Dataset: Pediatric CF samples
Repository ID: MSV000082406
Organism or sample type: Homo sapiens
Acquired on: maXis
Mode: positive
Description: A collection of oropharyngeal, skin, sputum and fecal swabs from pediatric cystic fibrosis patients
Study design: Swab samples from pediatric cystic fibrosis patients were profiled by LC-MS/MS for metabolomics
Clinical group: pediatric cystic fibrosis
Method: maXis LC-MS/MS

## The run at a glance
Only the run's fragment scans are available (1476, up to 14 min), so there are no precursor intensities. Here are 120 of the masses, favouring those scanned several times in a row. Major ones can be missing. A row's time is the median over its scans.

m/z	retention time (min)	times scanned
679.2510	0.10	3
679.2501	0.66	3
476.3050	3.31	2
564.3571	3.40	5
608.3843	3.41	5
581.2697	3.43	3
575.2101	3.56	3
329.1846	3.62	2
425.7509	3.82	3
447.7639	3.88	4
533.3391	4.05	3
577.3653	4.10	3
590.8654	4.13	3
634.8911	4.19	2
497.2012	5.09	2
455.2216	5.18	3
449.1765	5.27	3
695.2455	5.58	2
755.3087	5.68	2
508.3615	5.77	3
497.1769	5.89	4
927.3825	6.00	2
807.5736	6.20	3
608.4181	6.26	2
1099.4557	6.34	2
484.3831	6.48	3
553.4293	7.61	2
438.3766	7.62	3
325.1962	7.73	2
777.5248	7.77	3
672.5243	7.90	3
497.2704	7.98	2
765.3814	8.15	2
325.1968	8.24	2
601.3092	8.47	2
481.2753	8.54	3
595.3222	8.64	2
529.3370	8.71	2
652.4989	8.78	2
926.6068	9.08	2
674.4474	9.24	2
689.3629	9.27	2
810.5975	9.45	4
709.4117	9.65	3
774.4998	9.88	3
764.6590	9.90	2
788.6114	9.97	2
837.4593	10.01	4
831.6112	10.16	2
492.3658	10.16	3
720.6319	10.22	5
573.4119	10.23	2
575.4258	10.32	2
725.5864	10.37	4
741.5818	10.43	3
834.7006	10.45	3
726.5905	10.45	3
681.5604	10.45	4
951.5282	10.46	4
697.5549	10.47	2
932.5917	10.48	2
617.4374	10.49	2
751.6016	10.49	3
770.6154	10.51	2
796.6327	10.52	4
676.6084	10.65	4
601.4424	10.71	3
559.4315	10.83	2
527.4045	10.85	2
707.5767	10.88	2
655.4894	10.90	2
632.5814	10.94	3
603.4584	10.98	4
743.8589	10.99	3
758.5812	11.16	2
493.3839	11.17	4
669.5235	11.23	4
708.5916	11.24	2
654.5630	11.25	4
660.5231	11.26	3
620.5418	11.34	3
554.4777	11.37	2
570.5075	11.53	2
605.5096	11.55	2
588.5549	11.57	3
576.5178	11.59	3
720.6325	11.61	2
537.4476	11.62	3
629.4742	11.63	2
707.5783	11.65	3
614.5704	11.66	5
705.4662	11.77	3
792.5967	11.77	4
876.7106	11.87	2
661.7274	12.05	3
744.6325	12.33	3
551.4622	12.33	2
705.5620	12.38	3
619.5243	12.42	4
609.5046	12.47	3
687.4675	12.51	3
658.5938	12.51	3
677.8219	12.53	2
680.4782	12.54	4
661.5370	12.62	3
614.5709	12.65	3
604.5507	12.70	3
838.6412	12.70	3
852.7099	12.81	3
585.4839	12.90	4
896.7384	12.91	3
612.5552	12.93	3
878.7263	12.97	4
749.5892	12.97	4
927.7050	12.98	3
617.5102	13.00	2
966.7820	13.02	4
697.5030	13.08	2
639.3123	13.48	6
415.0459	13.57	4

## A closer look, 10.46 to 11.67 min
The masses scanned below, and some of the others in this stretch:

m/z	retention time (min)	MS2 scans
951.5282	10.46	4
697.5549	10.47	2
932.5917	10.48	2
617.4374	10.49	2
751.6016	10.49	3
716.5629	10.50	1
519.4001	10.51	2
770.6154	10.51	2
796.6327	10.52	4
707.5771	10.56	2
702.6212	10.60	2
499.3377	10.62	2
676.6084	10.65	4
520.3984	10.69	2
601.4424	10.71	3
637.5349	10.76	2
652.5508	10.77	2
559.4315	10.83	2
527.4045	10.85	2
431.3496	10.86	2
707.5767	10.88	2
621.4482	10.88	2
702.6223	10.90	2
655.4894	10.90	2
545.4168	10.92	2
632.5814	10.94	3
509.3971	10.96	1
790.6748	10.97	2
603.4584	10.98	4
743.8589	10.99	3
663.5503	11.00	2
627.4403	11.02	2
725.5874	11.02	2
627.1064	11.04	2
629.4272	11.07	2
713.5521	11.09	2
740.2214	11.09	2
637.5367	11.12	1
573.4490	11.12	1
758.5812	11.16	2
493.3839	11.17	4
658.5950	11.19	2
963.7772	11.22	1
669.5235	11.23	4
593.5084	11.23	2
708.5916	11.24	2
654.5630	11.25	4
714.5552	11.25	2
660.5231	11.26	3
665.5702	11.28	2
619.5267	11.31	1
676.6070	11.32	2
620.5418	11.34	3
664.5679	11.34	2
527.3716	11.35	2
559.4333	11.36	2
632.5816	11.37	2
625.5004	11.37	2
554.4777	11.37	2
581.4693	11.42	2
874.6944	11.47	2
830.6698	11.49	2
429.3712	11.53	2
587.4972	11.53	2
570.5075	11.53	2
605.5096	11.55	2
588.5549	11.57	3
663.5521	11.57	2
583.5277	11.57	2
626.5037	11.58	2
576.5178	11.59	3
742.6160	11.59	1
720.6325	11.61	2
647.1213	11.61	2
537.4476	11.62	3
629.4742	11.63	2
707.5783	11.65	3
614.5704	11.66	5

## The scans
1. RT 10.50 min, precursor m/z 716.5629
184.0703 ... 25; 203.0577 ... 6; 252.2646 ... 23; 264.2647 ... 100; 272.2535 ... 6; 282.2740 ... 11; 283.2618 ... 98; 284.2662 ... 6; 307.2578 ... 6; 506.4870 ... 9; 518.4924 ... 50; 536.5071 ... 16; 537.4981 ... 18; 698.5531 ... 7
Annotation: Composition C40H78NO9+; not identified further.

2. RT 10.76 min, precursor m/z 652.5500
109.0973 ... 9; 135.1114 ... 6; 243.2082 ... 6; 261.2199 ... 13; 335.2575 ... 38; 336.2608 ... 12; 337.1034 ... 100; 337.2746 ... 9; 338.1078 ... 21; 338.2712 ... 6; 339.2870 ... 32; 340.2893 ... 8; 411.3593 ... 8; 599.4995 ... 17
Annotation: Best ion formula, uncertain: C39H74NO6+. This ion alone may not settle the call.

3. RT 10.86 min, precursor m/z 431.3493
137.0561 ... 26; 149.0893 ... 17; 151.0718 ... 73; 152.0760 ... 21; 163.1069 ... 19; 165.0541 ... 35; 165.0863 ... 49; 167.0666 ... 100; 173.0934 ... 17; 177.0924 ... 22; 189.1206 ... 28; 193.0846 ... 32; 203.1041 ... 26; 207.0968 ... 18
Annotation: Best ion formula, uncertain: C28H47O3+. A better scan would help confirm this. Some main peaks are unassigned, so the spectrum may be mixed.

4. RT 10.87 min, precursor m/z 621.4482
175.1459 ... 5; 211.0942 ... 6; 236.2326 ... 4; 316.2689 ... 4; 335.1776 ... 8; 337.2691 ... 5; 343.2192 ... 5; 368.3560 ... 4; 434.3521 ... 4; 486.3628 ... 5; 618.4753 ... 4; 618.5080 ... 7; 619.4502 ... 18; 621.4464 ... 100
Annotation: Best ion formula, uncertain: C38H62NaO5+. This ion alone may not settle the call.

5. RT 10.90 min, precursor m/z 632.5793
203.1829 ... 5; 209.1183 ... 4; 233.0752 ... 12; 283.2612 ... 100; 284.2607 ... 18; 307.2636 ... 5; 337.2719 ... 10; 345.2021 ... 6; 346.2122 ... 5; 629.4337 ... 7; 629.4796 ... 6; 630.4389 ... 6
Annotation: Likely formula C37H74O6 ([M+NH4]+, ion C37H78NO6+). Likely class: Fatty Acyls. A better scan would help confirm this.
Annotated peaks: m/z 337.2719 C21H37O3+; m/z 307.2636 C20H35O2+; m/z 283.2612 C18H35O2+
Chance of each structure for C37H74O6 [M+NH4]+: CCCCCCCCCCCCCCCC(=O)OCCOCCOCCOCCOCCCCCCCCCCCCC (0.45); not listed (0.55)

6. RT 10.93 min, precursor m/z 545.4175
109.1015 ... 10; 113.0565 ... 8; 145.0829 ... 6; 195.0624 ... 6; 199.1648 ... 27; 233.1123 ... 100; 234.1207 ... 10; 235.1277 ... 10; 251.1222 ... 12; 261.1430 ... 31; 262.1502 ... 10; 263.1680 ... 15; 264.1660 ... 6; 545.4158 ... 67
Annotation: Best ion formula, uncertain: C32H58NaO5+. A better scan would help confirm this. Some main peaks are unassigned, so the spectrum may be mixed.

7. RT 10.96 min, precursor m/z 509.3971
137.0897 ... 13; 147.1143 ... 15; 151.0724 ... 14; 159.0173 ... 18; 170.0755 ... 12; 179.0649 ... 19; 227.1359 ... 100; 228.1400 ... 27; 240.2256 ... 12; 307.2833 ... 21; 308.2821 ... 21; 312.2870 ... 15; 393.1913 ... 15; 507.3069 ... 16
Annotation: Unknown.

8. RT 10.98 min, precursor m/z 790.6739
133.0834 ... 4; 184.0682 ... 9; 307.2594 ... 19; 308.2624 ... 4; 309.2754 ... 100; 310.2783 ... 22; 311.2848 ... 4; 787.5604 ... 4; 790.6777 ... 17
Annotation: Best ion formula, uncertain: C45H92NO9+. A better scan would help confirm this. Some main peaks are unassigned, so the spectrum may be mixed.

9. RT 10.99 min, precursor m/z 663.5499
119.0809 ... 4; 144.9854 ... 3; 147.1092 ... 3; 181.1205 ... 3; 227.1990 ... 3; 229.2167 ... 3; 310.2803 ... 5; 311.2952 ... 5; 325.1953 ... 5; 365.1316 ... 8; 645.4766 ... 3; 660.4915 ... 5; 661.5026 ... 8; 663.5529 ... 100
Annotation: Best ion formula, uncertain: C41H75O6+. A better scan would help confirm this.

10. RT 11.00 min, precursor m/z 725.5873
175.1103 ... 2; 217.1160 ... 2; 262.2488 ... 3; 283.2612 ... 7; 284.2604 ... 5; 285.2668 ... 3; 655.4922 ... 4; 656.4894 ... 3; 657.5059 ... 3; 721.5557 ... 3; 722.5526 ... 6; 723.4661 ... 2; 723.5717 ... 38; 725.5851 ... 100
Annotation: Best ion formula, uncertain: C41H82NaO8+. This ion alone may not settle the call.

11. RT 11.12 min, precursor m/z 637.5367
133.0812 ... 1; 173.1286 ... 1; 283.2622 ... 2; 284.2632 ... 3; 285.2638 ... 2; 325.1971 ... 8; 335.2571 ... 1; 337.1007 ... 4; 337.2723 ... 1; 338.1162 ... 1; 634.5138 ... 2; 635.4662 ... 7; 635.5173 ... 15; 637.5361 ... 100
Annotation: Best ion formula, uncertain: C39H73O6+. A better scan would help confirm this.

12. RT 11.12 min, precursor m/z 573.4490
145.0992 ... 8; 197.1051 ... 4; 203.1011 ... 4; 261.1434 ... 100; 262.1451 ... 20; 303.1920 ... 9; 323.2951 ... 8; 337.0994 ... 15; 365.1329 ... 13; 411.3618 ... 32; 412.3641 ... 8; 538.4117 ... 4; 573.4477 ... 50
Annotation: Composition C36H61O5+; not identified further. A better scan would help confirm this. Some main peaks are unassigned, so the spectrum may be mixed.

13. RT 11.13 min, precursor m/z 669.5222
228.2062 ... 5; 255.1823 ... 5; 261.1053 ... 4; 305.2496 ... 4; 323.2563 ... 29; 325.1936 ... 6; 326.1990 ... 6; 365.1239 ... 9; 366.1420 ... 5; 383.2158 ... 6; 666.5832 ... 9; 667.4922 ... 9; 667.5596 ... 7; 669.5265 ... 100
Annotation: Unknown.

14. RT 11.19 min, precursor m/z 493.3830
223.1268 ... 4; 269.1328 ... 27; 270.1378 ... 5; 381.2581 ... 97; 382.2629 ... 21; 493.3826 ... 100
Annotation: Likely formula C28H54O5 ([M+Na]+, ion C28H54NaO5+).
Annotated peaks: m/z 493.3826 C28H54NaO5+ (precursor); m/z 381.2581 C20H38NaO5+
Chance of each structure for C28H54O5 [M+Na]+: 2-ethylhexyl 6-[6-(2-ethylhexoxy)-6-oxohexoxy]hexanoate, CCCCC(CC)COC(=O)CCCCCOCCCCCC(=O)OCC(CC)CCCC (0.21); CCCCC(CC)COC(=O)CC(OCC(CC)CCCC)C(=O)OCC(CC)CCCC (in silico) (0.03); not listed (0.76)

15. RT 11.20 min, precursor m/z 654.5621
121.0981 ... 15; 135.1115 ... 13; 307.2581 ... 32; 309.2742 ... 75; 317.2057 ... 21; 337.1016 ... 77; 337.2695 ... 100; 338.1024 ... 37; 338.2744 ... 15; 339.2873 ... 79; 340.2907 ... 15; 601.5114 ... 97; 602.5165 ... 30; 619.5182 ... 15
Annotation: Best ion formula, uncertain: C39H76NO6+.

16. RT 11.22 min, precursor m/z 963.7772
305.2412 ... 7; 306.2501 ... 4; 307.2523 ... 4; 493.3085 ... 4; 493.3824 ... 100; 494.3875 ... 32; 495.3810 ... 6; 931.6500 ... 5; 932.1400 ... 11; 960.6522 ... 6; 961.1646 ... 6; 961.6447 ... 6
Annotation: Comes out with scan 14, and together they fit one molecule, C28H54O5, as [M+Na]+ there and [2M+Na]+ here. That would make the ion C56H108NaO10+.

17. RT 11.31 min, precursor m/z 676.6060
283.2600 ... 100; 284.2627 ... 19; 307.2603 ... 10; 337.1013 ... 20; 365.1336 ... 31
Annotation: Best ion formula, uncertain: C39H82NO7+. Some main peaks are unassigned, so the spectrum may be mixed.

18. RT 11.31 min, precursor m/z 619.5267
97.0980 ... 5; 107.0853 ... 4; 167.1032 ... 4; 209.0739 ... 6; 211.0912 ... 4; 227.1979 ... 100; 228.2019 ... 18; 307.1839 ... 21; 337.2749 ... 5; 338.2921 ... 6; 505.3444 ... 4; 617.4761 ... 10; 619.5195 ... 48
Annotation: Best ion formula, uncertain: C39H71O5+. This ion alone may not settle the call. Some main peaks are unassigned, so the spectrum may be mixed.

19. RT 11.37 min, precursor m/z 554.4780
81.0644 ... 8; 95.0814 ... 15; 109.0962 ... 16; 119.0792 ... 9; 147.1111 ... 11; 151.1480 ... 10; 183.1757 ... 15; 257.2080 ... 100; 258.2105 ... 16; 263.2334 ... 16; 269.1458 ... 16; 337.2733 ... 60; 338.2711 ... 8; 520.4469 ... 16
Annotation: Best ion formula, uncertain: C33H64NO5+. Some main peaks are unassigned, so the spectrum may be mixed.

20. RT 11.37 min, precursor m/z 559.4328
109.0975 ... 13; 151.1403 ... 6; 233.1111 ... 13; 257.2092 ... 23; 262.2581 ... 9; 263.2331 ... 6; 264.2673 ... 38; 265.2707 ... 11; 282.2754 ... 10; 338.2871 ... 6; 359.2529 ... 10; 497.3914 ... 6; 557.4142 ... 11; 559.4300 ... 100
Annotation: Composition C33H60NaO5+; not identified further. This ion alone may not settle the call.

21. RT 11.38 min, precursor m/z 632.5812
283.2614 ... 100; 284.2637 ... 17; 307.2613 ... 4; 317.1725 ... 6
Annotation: Likely formula C37H74O6 ([M+NH4]+, ion C37H78NO6+). Likely class: Fatty Acyls.
Annotated peaks: m/z 307.2613 C20H35O2+; m/z 283.2614 C18H35O2+

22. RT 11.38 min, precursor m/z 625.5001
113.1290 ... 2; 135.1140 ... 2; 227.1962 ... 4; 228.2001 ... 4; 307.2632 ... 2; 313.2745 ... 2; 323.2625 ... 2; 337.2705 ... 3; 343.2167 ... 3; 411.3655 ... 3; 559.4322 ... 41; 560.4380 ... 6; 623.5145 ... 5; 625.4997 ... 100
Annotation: [M+Na]+ of C35H70O7; a weak lead is CCCCCCCCCCCCCOCCOCCOCCOCCOCCOC(=O)CCCCCCCCCCC or something close to it. This ion alone may not settle the call.
Annotated peaks: m/z 625.4997 C35H70NaO7+ (precursor); m/z 337.2705 C19H38NaO3+; m/z 307.2632 C20H35O2+

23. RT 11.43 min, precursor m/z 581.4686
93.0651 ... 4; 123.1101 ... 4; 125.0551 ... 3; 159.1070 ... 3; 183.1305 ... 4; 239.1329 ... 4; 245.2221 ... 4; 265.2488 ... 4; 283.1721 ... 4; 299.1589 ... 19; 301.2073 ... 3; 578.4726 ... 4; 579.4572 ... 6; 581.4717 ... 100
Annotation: No annotation.

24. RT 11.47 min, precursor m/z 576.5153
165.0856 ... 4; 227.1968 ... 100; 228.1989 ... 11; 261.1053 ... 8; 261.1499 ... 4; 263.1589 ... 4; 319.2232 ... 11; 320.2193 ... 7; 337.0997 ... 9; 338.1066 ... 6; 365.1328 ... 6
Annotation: Best ion formula, uncertain: C33H70NO6+. A better scan would help confirm this. Some main peaks are unassigned, so the spectrum may be mixed.

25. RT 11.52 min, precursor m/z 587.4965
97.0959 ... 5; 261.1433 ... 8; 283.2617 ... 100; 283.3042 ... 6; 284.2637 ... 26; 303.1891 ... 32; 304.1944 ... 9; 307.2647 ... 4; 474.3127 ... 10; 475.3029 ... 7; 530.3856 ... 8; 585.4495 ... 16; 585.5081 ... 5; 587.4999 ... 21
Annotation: Best ion formula, uncertain: C36H68NaO4+. A better scan would help confirm this.
Annotated peaks: m/z 587.4999 C36H68NaO4+ (precursor); m/z 283.2617 C18H35O2+

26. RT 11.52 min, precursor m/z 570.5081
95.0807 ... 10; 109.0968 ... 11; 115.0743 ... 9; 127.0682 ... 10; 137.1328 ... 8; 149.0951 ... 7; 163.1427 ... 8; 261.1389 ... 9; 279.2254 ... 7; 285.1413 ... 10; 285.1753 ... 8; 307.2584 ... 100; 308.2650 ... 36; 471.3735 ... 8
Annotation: Fragments with one fitting formula: 137.1328 C10H17+.

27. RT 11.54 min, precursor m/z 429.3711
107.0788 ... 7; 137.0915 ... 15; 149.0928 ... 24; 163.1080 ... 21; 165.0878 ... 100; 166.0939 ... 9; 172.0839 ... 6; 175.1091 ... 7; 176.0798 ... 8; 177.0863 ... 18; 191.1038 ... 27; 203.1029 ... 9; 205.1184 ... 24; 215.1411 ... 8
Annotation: Composition C29H49O2+; not identified further. Some main peaks are unassigned, so the spectrum may be mixed.

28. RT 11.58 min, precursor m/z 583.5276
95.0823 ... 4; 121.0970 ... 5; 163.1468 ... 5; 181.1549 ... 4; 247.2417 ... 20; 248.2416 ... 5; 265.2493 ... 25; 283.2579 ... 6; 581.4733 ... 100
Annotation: Composition C36H71O5+; not identified further. Some main peaks are unassigned, so the spectrum may be mixed.

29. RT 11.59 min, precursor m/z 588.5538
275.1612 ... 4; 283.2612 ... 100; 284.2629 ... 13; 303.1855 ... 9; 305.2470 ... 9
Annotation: Likely formula C35H70O5 ([M+NH4]+, ion C35H74NO5+).
Annotated peaks: m/z 305.2470 C20H33O2+; m/z 283.2612 C18H35O2+
Chance of each structure for C35H70O5 [M+NH4]+: 2-[2-(2-tridecoxyethoxy)ethoxy]ethyl hexadecanoate, CCCCCCCCCCCCCCCC(=O)OCCOCCOCCOCCCCCCCCCCCCC (0.52); not listed (0.48)

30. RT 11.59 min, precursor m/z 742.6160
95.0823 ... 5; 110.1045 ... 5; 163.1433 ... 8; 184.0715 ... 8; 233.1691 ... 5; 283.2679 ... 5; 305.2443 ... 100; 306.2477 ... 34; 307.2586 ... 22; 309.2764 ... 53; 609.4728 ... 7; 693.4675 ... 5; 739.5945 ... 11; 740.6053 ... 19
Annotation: Best ion formula, uncertain: C41H85NNaO8+. This ion alone may not settle the call.
Annotated peaks: m/z 307.2586 C18H36NaO2+

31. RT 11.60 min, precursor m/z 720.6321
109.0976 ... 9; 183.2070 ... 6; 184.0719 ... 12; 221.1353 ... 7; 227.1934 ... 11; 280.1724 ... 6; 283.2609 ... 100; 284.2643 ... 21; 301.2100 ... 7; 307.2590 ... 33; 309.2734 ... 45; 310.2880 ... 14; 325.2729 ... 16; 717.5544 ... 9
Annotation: [M+NH4]+ of C41H82O8; a weak lead is CCCCCCCCCCCCCCCC(=O)OCCOCCOCCOCCOCCOCCOCCCCCCCCCCCCC or something close to it. A better scan would help confirm this.
Annotated peaks: m/z 325.2729 C20H37O3+; m/z 283.2609 C18H35O2+

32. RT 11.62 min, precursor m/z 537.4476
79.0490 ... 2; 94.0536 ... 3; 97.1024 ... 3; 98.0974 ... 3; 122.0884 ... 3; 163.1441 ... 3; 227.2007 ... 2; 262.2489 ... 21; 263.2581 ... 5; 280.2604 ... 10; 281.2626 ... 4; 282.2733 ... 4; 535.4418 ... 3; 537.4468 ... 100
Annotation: Composition C31H62NaO5+; not identified further. This ion alone may not settle the call.

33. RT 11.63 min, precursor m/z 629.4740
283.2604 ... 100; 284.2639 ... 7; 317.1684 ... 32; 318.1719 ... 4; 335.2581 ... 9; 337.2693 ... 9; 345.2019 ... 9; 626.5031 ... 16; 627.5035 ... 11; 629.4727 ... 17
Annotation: Best ion formula, uncertain: C39H65O6+. A better scan would help confirm this.

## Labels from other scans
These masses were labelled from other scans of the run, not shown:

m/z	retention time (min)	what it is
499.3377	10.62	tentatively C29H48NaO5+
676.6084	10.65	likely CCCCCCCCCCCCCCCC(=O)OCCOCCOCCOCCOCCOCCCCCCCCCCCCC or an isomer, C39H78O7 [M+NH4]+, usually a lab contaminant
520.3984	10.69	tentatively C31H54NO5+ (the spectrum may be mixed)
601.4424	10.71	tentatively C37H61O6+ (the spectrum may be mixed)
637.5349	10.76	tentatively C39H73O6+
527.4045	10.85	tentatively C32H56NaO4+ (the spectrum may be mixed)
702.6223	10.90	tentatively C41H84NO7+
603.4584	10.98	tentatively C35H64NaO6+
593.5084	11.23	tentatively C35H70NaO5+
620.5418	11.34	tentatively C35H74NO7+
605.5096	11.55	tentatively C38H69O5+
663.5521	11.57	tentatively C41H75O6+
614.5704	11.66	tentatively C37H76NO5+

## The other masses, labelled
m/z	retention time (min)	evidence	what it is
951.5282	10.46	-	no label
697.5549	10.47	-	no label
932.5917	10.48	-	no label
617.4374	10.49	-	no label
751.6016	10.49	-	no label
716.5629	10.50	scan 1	probably C40H78NO9+
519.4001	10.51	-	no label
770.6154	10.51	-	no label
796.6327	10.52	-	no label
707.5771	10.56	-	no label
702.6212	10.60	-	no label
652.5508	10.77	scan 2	tentatively C39H74NO6+
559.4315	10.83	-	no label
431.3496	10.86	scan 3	tentatively C28H47O3+ (the spectrum may be mixed)
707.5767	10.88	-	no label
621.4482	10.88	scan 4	tentatively C38H62NaO5+
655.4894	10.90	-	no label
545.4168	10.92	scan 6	tentatively C32H58NaO5+ (the spectrum may be mixed)
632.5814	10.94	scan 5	probably C37H74O6 [M+NH4]+, in a PEG-type series, so probably a contaminant
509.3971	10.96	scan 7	no label
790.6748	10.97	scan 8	tentatively C45H92NO9+ (the spectrum may be mixed)
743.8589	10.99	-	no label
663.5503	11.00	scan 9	tentatively C41H75O6+
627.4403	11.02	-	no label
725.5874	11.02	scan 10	tentatively C41H82NaO8+
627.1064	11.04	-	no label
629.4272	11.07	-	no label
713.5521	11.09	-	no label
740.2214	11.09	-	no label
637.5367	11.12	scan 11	tentatively C39H73O6+
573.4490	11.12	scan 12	probably C36H61O5+ (the spectrum may be mixed)
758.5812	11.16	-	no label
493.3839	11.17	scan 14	probably C28H54O5 [M+Na]+
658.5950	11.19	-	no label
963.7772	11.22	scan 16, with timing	probably [2M+Na]+ of the molecule that gives 493.3839 (C28H54O5)
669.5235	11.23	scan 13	no label
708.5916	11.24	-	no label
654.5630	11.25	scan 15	tentatively C39H76NO6+
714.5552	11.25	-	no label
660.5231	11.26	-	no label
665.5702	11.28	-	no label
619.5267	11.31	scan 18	tentatively C39H71O5+ (the spectrum may be mixed)
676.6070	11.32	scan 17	tentatively C39H82NO7+ (the spectrum may be mixed), in a PEG-type series, so probably a contaminant
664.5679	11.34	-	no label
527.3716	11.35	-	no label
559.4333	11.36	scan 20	probably C33H60NaO5+
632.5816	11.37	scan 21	probably C37H74O6 [M+NH4]+, in a PEG-type series, so probably a contaminant
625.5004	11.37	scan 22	tentatively CCCCCCCCCCCCCOCCOCCOCCOCCOCCOC(=O)CCCCCCCCCCC or an isomer, C35H70O7 [M+Na]+, usually a lab contaminant
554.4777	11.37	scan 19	tentatively C33H64NO5+ (the spectrum may be mixed)
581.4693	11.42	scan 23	no label
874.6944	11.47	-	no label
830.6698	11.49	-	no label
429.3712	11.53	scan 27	probably C29H49O2+ (the spectrum may be mixed)
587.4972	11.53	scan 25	tentatively C36H68NaO4+
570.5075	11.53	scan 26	no label
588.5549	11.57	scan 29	probably C35H70O5 [M+NH4]+, in a PEG-type series, so probably a contaminant
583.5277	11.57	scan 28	probably C36H71O5+ (the spectrum may be mixed)
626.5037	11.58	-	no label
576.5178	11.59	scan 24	tentatively C33H70NO6+ (the spectrum may be mixed)
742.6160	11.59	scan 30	tentatively C41H85NNaO8+
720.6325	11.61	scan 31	tentatively CCCCCCCCCCCCCCCC(=O)OCCOCCOCCOCCOCCOCCOCCCCCCCCCCCCC or an isomer, C41H82O8 [M+NH4]+, usually a lab contaminant
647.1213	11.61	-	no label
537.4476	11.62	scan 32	probably C31H62NaO5+
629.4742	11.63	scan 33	tentatively C39H65O6+
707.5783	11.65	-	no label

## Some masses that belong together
- At 11.17 min, 2 masses probably come from one molecule, C28H54O5: 493.3839 [M+Na]+ and 963.7772 [2M+Na]+.